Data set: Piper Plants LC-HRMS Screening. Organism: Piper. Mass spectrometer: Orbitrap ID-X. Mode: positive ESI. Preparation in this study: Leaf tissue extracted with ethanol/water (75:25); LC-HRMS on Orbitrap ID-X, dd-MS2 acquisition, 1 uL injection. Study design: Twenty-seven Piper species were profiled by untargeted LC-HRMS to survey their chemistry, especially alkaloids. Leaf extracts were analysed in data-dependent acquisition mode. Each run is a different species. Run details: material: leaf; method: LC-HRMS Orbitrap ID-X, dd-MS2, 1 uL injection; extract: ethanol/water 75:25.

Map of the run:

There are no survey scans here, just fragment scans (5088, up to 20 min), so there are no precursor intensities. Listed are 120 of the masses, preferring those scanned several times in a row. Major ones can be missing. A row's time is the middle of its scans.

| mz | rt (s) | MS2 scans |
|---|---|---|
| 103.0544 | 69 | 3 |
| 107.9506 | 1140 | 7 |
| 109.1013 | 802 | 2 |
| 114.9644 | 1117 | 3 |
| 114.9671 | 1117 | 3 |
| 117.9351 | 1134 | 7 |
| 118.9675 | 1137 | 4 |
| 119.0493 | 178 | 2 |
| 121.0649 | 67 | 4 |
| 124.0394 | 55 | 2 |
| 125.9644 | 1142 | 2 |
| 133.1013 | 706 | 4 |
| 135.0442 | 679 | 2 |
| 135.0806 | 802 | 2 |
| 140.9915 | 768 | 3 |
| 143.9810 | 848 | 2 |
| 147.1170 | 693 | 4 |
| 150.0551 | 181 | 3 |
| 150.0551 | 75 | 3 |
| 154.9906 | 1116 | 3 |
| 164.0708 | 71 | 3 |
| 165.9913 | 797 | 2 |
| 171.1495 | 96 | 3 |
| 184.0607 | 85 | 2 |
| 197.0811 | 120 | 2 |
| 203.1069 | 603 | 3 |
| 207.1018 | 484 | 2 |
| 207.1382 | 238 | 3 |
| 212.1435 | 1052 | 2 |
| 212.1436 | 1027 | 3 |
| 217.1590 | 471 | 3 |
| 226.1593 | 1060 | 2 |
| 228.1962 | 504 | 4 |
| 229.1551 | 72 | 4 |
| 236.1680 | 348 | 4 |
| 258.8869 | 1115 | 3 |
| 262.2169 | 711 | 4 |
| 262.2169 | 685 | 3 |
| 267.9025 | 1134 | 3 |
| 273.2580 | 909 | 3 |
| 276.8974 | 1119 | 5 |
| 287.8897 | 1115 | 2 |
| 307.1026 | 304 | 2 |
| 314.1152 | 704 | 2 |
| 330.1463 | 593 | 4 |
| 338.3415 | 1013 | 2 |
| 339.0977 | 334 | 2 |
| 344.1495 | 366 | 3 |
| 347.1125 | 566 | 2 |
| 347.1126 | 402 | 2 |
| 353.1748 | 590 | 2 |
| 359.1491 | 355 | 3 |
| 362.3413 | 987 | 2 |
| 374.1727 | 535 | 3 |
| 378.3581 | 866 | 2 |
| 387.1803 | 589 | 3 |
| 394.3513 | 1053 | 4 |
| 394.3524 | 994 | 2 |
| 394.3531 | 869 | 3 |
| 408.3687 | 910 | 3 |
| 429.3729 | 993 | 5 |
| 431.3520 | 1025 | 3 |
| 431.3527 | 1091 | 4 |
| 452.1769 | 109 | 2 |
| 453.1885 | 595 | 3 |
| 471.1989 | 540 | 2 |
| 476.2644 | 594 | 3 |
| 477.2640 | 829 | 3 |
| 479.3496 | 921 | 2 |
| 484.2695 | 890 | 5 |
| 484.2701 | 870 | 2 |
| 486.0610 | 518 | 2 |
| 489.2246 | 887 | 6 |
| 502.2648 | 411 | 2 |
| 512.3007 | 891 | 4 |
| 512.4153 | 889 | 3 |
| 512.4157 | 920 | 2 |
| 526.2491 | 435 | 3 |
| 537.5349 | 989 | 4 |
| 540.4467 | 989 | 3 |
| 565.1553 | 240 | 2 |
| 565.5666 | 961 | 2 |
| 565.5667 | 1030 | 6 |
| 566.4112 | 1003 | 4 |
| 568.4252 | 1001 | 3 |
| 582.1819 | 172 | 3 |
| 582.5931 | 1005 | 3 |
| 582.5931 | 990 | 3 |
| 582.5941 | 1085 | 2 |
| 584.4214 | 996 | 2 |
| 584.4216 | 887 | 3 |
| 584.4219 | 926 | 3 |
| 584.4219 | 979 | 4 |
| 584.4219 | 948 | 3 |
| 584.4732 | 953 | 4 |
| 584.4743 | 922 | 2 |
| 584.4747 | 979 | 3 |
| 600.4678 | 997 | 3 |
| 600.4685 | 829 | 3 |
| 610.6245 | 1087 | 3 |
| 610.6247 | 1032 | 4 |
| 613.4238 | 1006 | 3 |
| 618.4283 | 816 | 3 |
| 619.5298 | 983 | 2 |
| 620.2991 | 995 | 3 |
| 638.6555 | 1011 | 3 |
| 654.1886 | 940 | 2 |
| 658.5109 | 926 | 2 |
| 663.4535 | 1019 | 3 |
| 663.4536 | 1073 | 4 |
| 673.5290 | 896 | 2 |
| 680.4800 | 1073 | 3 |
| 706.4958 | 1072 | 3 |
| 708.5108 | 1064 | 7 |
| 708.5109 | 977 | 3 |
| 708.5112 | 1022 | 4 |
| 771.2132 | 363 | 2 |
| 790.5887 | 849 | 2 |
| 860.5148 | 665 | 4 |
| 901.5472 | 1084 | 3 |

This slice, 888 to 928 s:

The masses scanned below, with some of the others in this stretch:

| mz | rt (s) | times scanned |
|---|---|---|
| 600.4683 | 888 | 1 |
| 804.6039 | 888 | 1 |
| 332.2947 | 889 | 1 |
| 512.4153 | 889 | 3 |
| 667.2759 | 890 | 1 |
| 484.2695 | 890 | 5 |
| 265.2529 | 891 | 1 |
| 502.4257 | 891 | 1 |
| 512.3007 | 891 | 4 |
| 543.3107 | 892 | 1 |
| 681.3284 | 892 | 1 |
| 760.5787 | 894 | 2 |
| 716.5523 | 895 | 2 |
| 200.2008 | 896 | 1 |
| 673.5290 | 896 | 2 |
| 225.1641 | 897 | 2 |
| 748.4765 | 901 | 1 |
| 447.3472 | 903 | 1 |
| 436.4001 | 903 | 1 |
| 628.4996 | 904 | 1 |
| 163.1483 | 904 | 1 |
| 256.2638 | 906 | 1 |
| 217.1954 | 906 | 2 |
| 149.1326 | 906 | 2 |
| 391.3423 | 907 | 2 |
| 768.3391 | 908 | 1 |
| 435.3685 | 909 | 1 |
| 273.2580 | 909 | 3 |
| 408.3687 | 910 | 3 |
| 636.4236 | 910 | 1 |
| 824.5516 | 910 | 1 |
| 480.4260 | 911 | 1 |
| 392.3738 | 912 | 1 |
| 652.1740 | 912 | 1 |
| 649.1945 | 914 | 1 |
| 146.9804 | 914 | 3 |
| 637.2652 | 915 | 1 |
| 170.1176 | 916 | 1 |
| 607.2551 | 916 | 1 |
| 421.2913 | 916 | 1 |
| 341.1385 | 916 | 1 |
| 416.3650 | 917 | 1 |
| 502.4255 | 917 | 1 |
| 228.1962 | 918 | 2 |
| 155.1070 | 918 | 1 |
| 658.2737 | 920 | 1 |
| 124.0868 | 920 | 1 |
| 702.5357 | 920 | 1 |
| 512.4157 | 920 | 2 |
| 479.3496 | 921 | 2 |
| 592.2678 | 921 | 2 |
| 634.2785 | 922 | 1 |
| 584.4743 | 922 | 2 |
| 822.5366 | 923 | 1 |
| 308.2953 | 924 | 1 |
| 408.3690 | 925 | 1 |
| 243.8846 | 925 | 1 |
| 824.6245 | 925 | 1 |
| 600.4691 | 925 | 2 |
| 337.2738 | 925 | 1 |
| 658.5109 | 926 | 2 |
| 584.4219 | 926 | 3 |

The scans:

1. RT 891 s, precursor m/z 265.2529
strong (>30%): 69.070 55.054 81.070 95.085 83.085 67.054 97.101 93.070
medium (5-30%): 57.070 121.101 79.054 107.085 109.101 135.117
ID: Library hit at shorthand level: FA 18:1 | C18H34O2 | [M+H-H2O]+.
Fragment ions:
55.054 = C4H7+
57.070 = C4H9+
67.054 = C5H7+
69.070 = C5H9+
79.054 = C6H7+
81.070 = C6H9+
83.085 = C6H11+
93.070 = C7H9+
95.085 = C7H11+
97.101 = C7H13+
107.085 = C8H11+
109.101 = C8H13+
121.101 = C9H13+
135.117 = C10H15+

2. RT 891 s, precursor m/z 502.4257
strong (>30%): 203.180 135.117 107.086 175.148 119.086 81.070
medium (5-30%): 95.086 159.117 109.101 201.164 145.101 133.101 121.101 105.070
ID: Composition C32H56NO3+; not identified further. Confidence 1.00.
Fragment ions:
81.070 = C6H9+
95.086 = C7H11+
105.070 = C8H9+
107.086 = C8H11+
109.101 = C8H13+
119.086 = C9H11+
121.101 = C9H13+
133.101 = C10H13+
135.117 = C10H15+
145.101 = C11H13+
159.117 = C12H15+
175.148 = C13H19+
201.164 = C15H21+
203.180 = C15H23+

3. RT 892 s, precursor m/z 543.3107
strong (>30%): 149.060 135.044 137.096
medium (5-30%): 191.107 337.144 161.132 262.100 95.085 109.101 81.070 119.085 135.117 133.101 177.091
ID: Fragments with one fitting formula: 161.132 C12H17+, 137.096 C9H13O+, 135.117 C10H15+, 133.101 C10H13+, 119.085 C9H11+, 109.101 C8H13+, 95.085 C7H11+, 81.070 C6H9+. Formula: undetermined. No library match.

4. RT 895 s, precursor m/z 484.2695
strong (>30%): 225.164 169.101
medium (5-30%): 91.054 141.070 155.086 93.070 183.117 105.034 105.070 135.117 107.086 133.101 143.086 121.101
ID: Likely formula C28H34O6 ([M+NH4]+, ion C28H38NO6+). Confidence 0.99.
Fragment ions:
91.054 = C7H7+
93.070 = C7H9+
105.034 = C7H5O+
105.070 = C8H9+
107.086 = C8H11+
121.101 = C9H13+
133.101 = C10H13+
135.117 = C10H15+
141.070 = C11H9+
143.086 = C11H11+
155.086 = C12H11+
169.101 = C13H13+
183.117 = C14H15+
225.164 = C17H21+

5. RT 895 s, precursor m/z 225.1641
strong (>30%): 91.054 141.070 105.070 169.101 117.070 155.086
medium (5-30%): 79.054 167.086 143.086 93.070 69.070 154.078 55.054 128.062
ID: Composition C17H21+; not identified further. Confidence 1.00.
Fragment ions:
55.054 = C4H7+
69.070 = C5H9+
79.054 = C6H7+
91.054 = C7H7+
93.070 = C7H9+
105.070 = C8H9+
117.070 = C9H9+
128.062 = C10H8+•
141.070 = C11H9+ (loss of C6H12)
143.086 = C11H11+ (loss of C6H10)
154.078 = C12H10+•
155.086 = C12H11+ (loss of C5H10)
167.086 = C13H11+ (loss of C4H10)
169.101 = C13H13+ (loss of C4H8)

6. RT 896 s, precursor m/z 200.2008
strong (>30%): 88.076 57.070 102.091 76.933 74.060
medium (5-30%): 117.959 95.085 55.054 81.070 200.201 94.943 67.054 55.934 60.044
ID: [M+H]+ of C12H25NO; a weak lead is Dodecanamide, CCCCCCCCCCCC(N)=O or something close to it. Confidence 0.51. Class: Fatty Acyls.
Fragment ions:
55.054 = C4H7+
57.070 = C4H9+
60.044 = C2H6NO+
67.054 = C5H7+
74.060 = C3H8NO+
81.070 = C6H9+
88.076 = C4H10NO+
95.085 = C7H11+
102.091 = C5H12NO+ (loss of C7H14)
200.201 = C12H26NO+ precursor
Candidates for C12H25NO [M+H]+, with the chance of each:
0.42 Dodecanamide, CCCCCCCCCCCC(N)=O
0.58 something else

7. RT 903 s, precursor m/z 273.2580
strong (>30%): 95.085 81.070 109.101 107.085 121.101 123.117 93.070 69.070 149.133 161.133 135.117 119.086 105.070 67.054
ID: Composition C20H33+; not identified further. Confidence 1.00.
Fragment ions:
67.054 = C5H7+
69.070 = C5H9+
81.070 = C6H9+
93.070 = C7H9+
95.085 = C7H11+
105.070 = C8H9+
107.085 = C8H11+
109.101 = C8H13+
119.086 = C9H11+
121.101 = C9H13+
123.117 = C9H15+
135.117 = C10H15+
149.133 = C11H17+
161.133 = C12H17+

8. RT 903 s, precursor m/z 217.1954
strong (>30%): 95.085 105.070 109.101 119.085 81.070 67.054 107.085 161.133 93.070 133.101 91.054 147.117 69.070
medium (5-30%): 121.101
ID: Composition C16H25+; not identified further. Confidence 1.00.
Fragment ions:
67.054 = C5H7+
69.070 = C5H9+
81.070 = C6H9+
91.054 = C7H7+
93.070 = C7H9+
95.085 = C7H11+
105.070 = C8H9+
107.085 = C8H11+
109.101 = C8H13+
119.085 = C9H11+ (loss of C7H14)
121.101 = C9H13+ (loss of C7H12)
133.101 = C10H13+ (loss of C6H12)
147.117 = C11H15+ (loss of C5H10)
161.133 = C12H17+ (loss of C4H8)

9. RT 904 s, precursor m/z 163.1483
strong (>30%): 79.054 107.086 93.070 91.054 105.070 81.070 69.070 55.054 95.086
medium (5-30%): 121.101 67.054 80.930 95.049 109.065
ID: Composition C12H19+; not identified further. Confidence 0.99.
Fragment ions:
55.054 = C4H7+
67.054 = C5H7+ (loss of C7H12)
69.070 = C5H9+ (loss of C7H10)
79.054 = C6H7+ (loss of C6H12)
81.070 = C6H9+ (loss of C6H10)
91.054 = C7H7+ (loss of C5H12)
93.070 = C7H9+ (loss of C5H10)
95.086 = C7H11+ (loss of C5H8)
105.070 = C8H9+ (loss of C4H10)
107.086 = C8H11+ (loss of C4H8)
121.101 = C9H13+ (loss of C3H6)

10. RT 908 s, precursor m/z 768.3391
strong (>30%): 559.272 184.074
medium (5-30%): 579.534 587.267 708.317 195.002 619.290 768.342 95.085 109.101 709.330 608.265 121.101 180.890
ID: Mass differences fit C2H4O2 to 708.317. Fragments with one fitting formula: 121.101 C9H13+, 109.101 C8H13+, 95.085 C7H11+. Formula: undetermined. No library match.

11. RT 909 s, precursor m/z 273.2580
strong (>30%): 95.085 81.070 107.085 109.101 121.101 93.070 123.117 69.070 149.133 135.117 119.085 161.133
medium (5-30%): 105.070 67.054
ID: Composition C20H33+; not identified further. Confidence 1.00.
Fragment ions:
67.054 = C5H7+
69.070 = C5H9+
81.070 = C6H9+
93.070 = C7H9+
95.085 = C7H11+
105.070 = C8H9+
107.085 = C8H11+
109.101 = C8H13+
119.085 = C9H11+
121.101 = C9H13+
123.117 = C9H15+
135.117 = C10H15+
149.133 = C11H17+
161.133 = C12H17+

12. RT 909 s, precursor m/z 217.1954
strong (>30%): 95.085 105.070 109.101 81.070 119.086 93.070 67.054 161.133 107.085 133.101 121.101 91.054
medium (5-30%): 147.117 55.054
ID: Composition C16H25+; not identified further. Confidence 1.00.
Fragment ions:
55.054 = C4H7+
67.054 = C5H7+
81.070 = C6H9+
91.054 = C7H7+
93.070 = C7H9+
95.085 = C7H11+
105.070 = C8H9+
107.085 = C8H11+
109.101 = C8H13+
119.086 = C9H11+ (loss of C7H14)
121.101 = C9H13+ (loss of C7H12)
133.101 = C10H13+ (loss of C6H12)
147.117 = C11H15+ (loss of C5H10)
161.133 = C12H17+ (loss of C4H8)

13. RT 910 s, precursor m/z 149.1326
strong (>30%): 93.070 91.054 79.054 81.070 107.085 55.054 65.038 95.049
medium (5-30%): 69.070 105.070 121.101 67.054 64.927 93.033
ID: Composition C11H17+; not identified further. Confidence 1.00.
Fragment ions:
55.054 = C4H7+ (loss of C7H10)
65.038 = C5H5+ (loss of C6H12)
67.054 = C5H7+ (loss of C6H10)
69.070 = C5H9+ (loss of C6H8)
79.054 = C6H7+ (loss of C5H10)
81.070 = C6H9+ (loss of C5H8)
91.054 = C7H7+ (loss of C4H10)
93.070 = C7H9+ (loss of C4H8)
105.070 = C8H9+ (loss of C3H8)
107.085 = C8H11+ (loss of C3H6)
121.101 = C9H13+ (loss of C2H4)

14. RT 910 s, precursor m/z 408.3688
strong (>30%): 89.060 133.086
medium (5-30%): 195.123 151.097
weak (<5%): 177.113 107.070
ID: [M+NH4]+ of C22H46O5; a weak lead is 2-[2-[2-(2-tetradecoxyethoxy)ethoxy]ethoxy]ethanol, CCCCCCCCCCCCCCOCCOCCOCCOCCO or something close to it. Confidence 0.65. Class: Organooxygen compounds.
Fragment ions:
151.097 = C6H15O4+
195.123 = C8H19O5+

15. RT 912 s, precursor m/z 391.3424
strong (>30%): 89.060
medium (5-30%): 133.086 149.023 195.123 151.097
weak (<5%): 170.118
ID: Comes out with scan 14, and together they fit one molecule, C22H46O5, as [M+NH4]+ there and [M+H]+ here. So this ion is probably C22H47O5+.
Fragment ions:
151.097 = C6H15O4+
195.123 = C8H19O5+
Candidates for C22H46O5 [M+H]+, with the chance of each:
0.48 2-[2-[2-(2-tetradecoxyethoxy)ethoxy]ethoxy]ethanol, CCCCCCCCCCCCCCOCCOCCOCCOCCO
0.03 CCCCCCCCCCC(C)CCOCCOCCOCCOCCO (in silico)
0.49 something else

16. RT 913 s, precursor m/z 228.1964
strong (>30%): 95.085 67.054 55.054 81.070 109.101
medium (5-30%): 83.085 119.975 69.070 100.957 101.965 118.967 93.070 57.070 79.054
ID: Composition C13H26NO2+; not identified further. Confidence 1.00.
Fragment ions:
55.054 = C4H7+
57.070 = C4H9+
67.054 = C5H7+
69.070 = C5H9+
79.054 = C6H7+
81.070 = C6H9+
83.085 = C6H11+
93.070 = C7H9+
95.085 = C7H11+
109.101 = C8H13+

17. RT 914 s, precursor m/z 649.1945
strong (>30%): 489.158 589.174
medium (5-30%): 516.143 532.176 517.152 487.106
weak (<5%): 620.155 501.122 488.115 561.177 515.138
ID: Mass differences fit C2H4O2 to 589.174. Tentative formulas, best first: C30H34N4NaO9S+, score 0.15. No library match.

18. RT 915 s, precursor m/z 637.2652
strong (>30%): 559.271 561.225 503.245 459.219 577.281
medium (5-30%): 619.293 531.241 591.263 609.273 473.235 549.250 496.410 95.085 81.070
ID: Fragments with one fitting formula: 95.085 C7H11+, 81.070 C6H9+. Formula: undetermined. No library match.

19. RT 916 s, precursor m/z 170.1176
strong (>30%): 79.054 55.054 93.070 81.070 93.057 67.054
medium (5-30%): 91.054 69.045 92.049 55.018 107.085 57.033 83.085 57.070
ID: Composition C9H16NO2+; not identified further. Confidence 0.99.
Fragment ions:
55.018 = C3H3O+
55.054 = C4H7+
57.033 = C3H5O+
57.070 = C4H9+
67.054 = C5H7+
79.054 = C6H7+ (loss of C3H9NO2)
81.070 = C6H9+ (loss of C3H7NO2)
83.085 = C6H11+ (loss of C3H5NO2)
91.054 = C7H7+
92.049 = C6H6N+
93.057 = C6H7N+•
93.070 = C7H9+ (loss of C2H7NO2)
107.085 = C8H11+ (loss of CH5NO2)
Candidates for C9H15NO2 [M+H]+, with the chance of each:
0.10 azecane-2,10-dione, O=C1CCCCCCCC(=O)N1
0.90 something else

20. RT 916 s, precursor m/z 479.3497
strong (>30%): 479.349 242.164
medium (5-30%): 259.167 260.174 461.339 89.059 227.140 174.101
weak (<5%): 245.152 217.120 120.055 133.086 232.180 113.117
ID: Tentative composition C30H48NaO3+. Confidence 0.73.
Fragment ions:
217.120 = C12H18NaO2+
227.140 = C14H20NaO+
242.164 = C15H23NaO+•
245.152 = C14H22NaO2+
259.167 = C15H24NaO2+
461.339 = C30H46NaO2+ (loss of H2O)
479.349 = C30H48NaO3+ precursor

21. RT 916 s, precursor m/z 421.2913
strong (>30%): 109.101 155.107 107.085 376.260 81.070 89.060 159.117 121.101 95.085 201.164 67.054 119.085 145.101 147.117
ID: Fragments with one fitting formula: 159.117 C12H15+, 155.107 C9H15O2+, 147.117 C11H15+, 145.101 C11H13+, 121.101 C9H13+, 119.085 C9H11+, 109.101 C8H13+, 107.085 C8H11+, 95.085 C7H11+, 89.060 C4H9O2+, 81.070 C6H9+, 67.054 C5H7+. Tentative formulas, best first: C20H41N2O7+, score 0.25. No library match.

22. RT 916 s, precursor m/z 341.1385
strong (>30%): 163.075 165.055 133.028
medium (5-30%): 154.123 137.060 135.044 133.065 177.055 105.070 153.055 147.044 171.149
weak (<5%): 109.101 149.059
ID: Composition C20H21O5+; not identified further. Confidence 1.00.
Fragment ions:
105.070 = C8H9+
133.028 = C8H5O2+
133.065 = C9H9O+
135.044 = C8H7O2+
137.060 = C8H9O2+
147.044 = C9H7O2+
153.055 = C8H9O3+
163.075 = C10H11O2+
165.055 = C9H9O3+
177.055 = C10H9O3+
Candidates for C20H20O5 [M+H]+, with the chance of each:
0.06 Futoenone, COC1=CC23CC(CC(c4ccc5c(c4)OCO5)C2C)OC3=CC1=O
0.04 Burchellin, C=CCC12C=C(OC)C(=O)C=C1OC(c1ccc3c(c1)OCO3)C2C
0.03 C=CCC12C(=O)C=C(OC)C(=O)C1C(c1ccc3c(c1)OCO3)C2C
0.87 something else

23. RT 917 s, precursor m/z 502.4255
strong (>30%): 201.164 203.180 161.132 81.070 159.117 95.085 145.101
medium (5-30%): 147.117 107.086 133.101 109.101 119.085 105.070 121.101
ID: Composition C32H56NO3+; not identified further. Confidence 1.00.
Fragment ions:
81.070 = C6H9+
95.085 = C7H11+
105.070 = C8H9+
107.086 = C8H11+
109.101 = C8H13+
119.085 = C9H11+
121.101 = C9H13+
133.101 = C10H13+
145.101 = C11H13+
147.117 = C11H15+
159.117 = C12H15+
161.132 = C12H17+
201.164 = C15H21+
203.180 = C15H23+

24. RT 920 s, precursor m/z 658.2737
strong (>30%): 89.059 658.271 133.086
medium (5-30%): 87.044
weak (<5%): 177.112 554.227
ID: Fragments with one fitting formula: 133.086 C6H13O3+, 89.059 C4H9O2+, 87.044 C4H7O2+. Tentative formulas, best first: C34H41N3NaO9+, score 0.08. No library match.

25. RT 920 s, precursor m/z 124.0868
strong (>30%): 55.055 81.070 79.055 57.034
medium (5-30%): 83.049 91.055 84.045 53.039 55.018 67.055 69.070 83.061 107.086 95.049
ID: Likely formula C6H9N3 ([M+H]+, ion C6H10N3+).

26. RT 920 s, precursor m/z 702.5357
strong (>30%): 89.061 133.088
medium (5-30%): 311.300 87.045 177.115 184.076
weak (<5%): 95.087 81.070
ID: Tentative composition C35H76NO12+.

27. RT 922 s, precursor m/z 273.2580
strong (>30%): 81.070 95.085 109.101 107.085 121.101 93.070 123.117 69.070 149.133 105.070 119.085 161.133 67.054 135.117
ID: Composition C20H33+; not identified further. Confidence 1.00.
Fragment ions:
67.054 = C5H7+
69.070 = C5H9+
81.070 = C6H9+
93.070 = C7H9+
95.085 = C7H11+
105.070 = C8H9+
107.085 = C8H11+
109.101 = C8H13+
119.085 = C9H11+
121.101 = C9H13+
123.117 = C9H15+
135.117 = C10H15+
149.133 = C11H17+
161.133 = C12H17+

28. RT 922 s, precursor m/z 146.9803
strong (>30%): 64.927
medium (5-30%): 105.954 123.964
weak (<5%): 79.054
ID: Reads as inorganic or metal-containing ion. This scan alone may not settle the call. Confidence 0.78.

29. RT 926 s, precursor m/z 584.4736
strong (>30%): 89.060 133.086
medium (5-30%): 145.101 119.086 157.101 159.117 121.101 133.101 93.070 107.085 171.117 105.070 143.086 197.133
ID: Likely formula C30H62O9 ([M+NH4]+, ion C30H66NO9+). This scan alone may not settle the call. Confidence 0.86.
Fragment ions:
89.060 = C4H9O2+
93.070 = C7H9+
105.070 = C8H9+
107.085 = C8H11+
119.086 = C9H11+
121.101 = C9H13+
133.086 = C6H13O3+
133.101 = C10H13+
143.086 = C11H11+
145.101 = C11H13+
157.101 = C12H13+
159.117 = C12H15+
171.117 = C13H15+
197.133 = C15H17+
Candidates for C30H62O9 [M+NH4]+, with the chance of each:
0.36 CCCCCCCCCCCCCCOCCOCCOCCOCCOCCOCCOCCOCCO
0.64 something else

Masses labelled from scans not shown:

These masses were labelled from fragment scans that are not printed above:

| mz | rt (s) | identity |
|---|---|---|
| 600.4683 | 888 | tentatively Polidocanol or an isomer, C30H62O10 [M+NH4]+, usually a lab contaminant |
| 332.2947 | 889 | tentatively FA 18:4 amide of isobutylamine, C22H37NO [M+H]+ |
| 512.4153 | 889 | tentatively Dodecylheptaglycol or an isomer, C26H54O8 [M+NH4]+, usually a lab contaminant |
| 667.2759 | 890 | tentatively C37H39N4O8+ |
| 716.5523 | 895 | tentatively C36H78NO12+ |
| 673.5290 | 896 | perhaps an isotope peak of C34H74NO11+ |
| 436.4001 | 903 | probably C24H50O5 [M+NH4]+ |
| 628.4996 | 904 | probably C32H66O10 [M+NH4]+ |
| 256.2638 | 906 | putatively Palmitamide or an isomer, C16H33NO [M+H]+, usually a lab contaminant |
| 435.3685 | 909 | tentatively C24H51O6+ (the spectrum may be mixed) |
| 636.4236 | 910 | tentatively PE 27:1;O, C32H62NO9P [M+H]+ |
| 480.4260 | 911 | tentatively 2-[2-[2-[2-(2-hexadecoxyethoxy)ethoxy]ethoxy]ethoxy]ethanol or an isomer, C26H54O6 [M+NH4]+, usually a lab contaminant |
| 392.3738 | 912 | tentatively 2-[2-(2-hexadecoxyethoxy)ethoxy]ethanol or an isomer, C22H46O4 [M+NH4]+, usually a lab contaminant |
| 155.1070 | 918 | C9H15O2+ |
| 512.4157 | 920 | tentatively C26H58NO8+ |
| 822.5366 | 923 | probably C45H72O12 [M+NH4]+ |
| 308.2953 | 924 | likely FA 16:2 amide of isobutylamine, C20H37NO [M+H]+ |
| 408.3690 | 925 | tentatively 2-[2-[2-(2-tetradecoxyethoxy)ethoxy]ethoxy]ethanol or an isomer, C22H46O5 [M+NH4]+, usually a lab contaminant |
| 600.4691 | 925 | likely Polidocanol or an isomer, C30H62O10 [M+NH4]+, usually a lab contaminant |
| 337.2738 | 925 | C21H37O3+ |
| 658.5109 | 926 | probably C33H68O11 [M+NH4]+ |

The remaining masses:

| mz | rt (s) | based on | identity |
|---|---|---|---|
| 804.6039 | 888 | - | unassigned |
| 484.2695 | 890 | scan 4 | probably C28H34O6 [M+NH4]+ |
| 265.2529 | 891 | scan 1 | putatively FA 18:1, C18H34O2 [M+H-H2O]+ |
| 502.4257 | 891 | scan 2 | C32H56NO3+ |
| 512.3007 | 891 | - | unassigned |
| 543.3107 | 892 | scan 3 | unassigned |
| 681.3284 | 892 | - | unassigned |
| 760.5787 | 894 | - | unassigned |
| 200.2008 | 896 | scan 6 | tentatively Dodecanamide or an isomer, C12H25NO [M+H]+, usually a lab contaminant |
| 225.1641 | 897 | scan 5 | C17H21+ |
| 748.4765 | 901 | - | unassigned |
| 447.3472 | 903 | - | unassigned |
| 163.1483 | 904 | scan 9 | C12H19+ |
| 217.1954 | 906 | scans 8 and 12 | C16H25+ |
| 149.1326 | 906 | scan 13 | C11H17+ |
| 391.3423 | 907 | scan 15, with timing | probably [M+H]+ of the molecule that gives 408.3687 (C22H46O5), usually a lab contaminant |
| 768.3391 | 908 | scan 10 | unassigned |
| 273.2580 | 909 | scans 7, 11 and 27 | C20H33+ |
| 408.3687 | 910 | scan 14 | tentatively 2-[2-[2-(2-tetradecoxyethoxy)ethoxy]ethoxy]ethanol or an isomer, C22H46O5 [M+NH4]+, usually a lab contaminant |
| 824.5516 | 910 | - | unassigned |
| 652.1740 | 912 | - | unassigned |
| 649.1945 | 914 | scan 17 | unassigned |
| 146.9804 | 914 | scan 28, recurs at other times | probably an inorganic or metal-containing ion (perhaps background, or a peak's tail) |
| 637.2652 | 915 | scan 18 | unassigned |
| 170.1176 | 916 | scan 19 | C9H16NO2+ |
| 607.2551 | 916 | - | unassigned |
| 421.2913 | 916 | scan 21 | unassigned |
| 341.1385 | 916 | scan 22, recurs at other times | C20H21O5+ (perhaps background, or a peak's tail) |
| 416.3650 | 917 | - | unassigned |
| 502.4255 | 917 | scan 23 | C32H56NO3+ |
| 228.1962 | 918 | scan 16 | C13H26NO2+ |
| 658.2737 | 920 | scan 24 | unassigned |
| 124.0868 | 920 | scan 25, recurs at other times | probably C6H9N3 [M+H]+ (perhaps background, or a peak's tail) |
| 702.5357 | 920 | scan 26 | tentatively C35H76NO12+ |
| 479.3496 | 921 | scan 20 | tentatively C30H48NaO3+ |
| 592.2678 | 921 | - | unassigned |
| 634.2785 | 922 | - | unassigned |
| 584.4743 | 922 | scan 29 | probably C30H62O9 [M+NH4]+ |
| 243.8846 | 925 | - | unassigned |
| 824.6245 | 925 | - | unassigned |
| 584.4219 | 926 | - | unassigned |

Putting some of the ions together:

- At 910 s, 2 masses probably come from one molecule, tentatively 2-[2-[2-(2-tetradecoxyethoxy)ethoxy]ethoxy]ethanol or an isomer (C22H46O5), usually a lab contaminant: 408.3687 [M+NH4]+ and 391.3423 [M+H]+.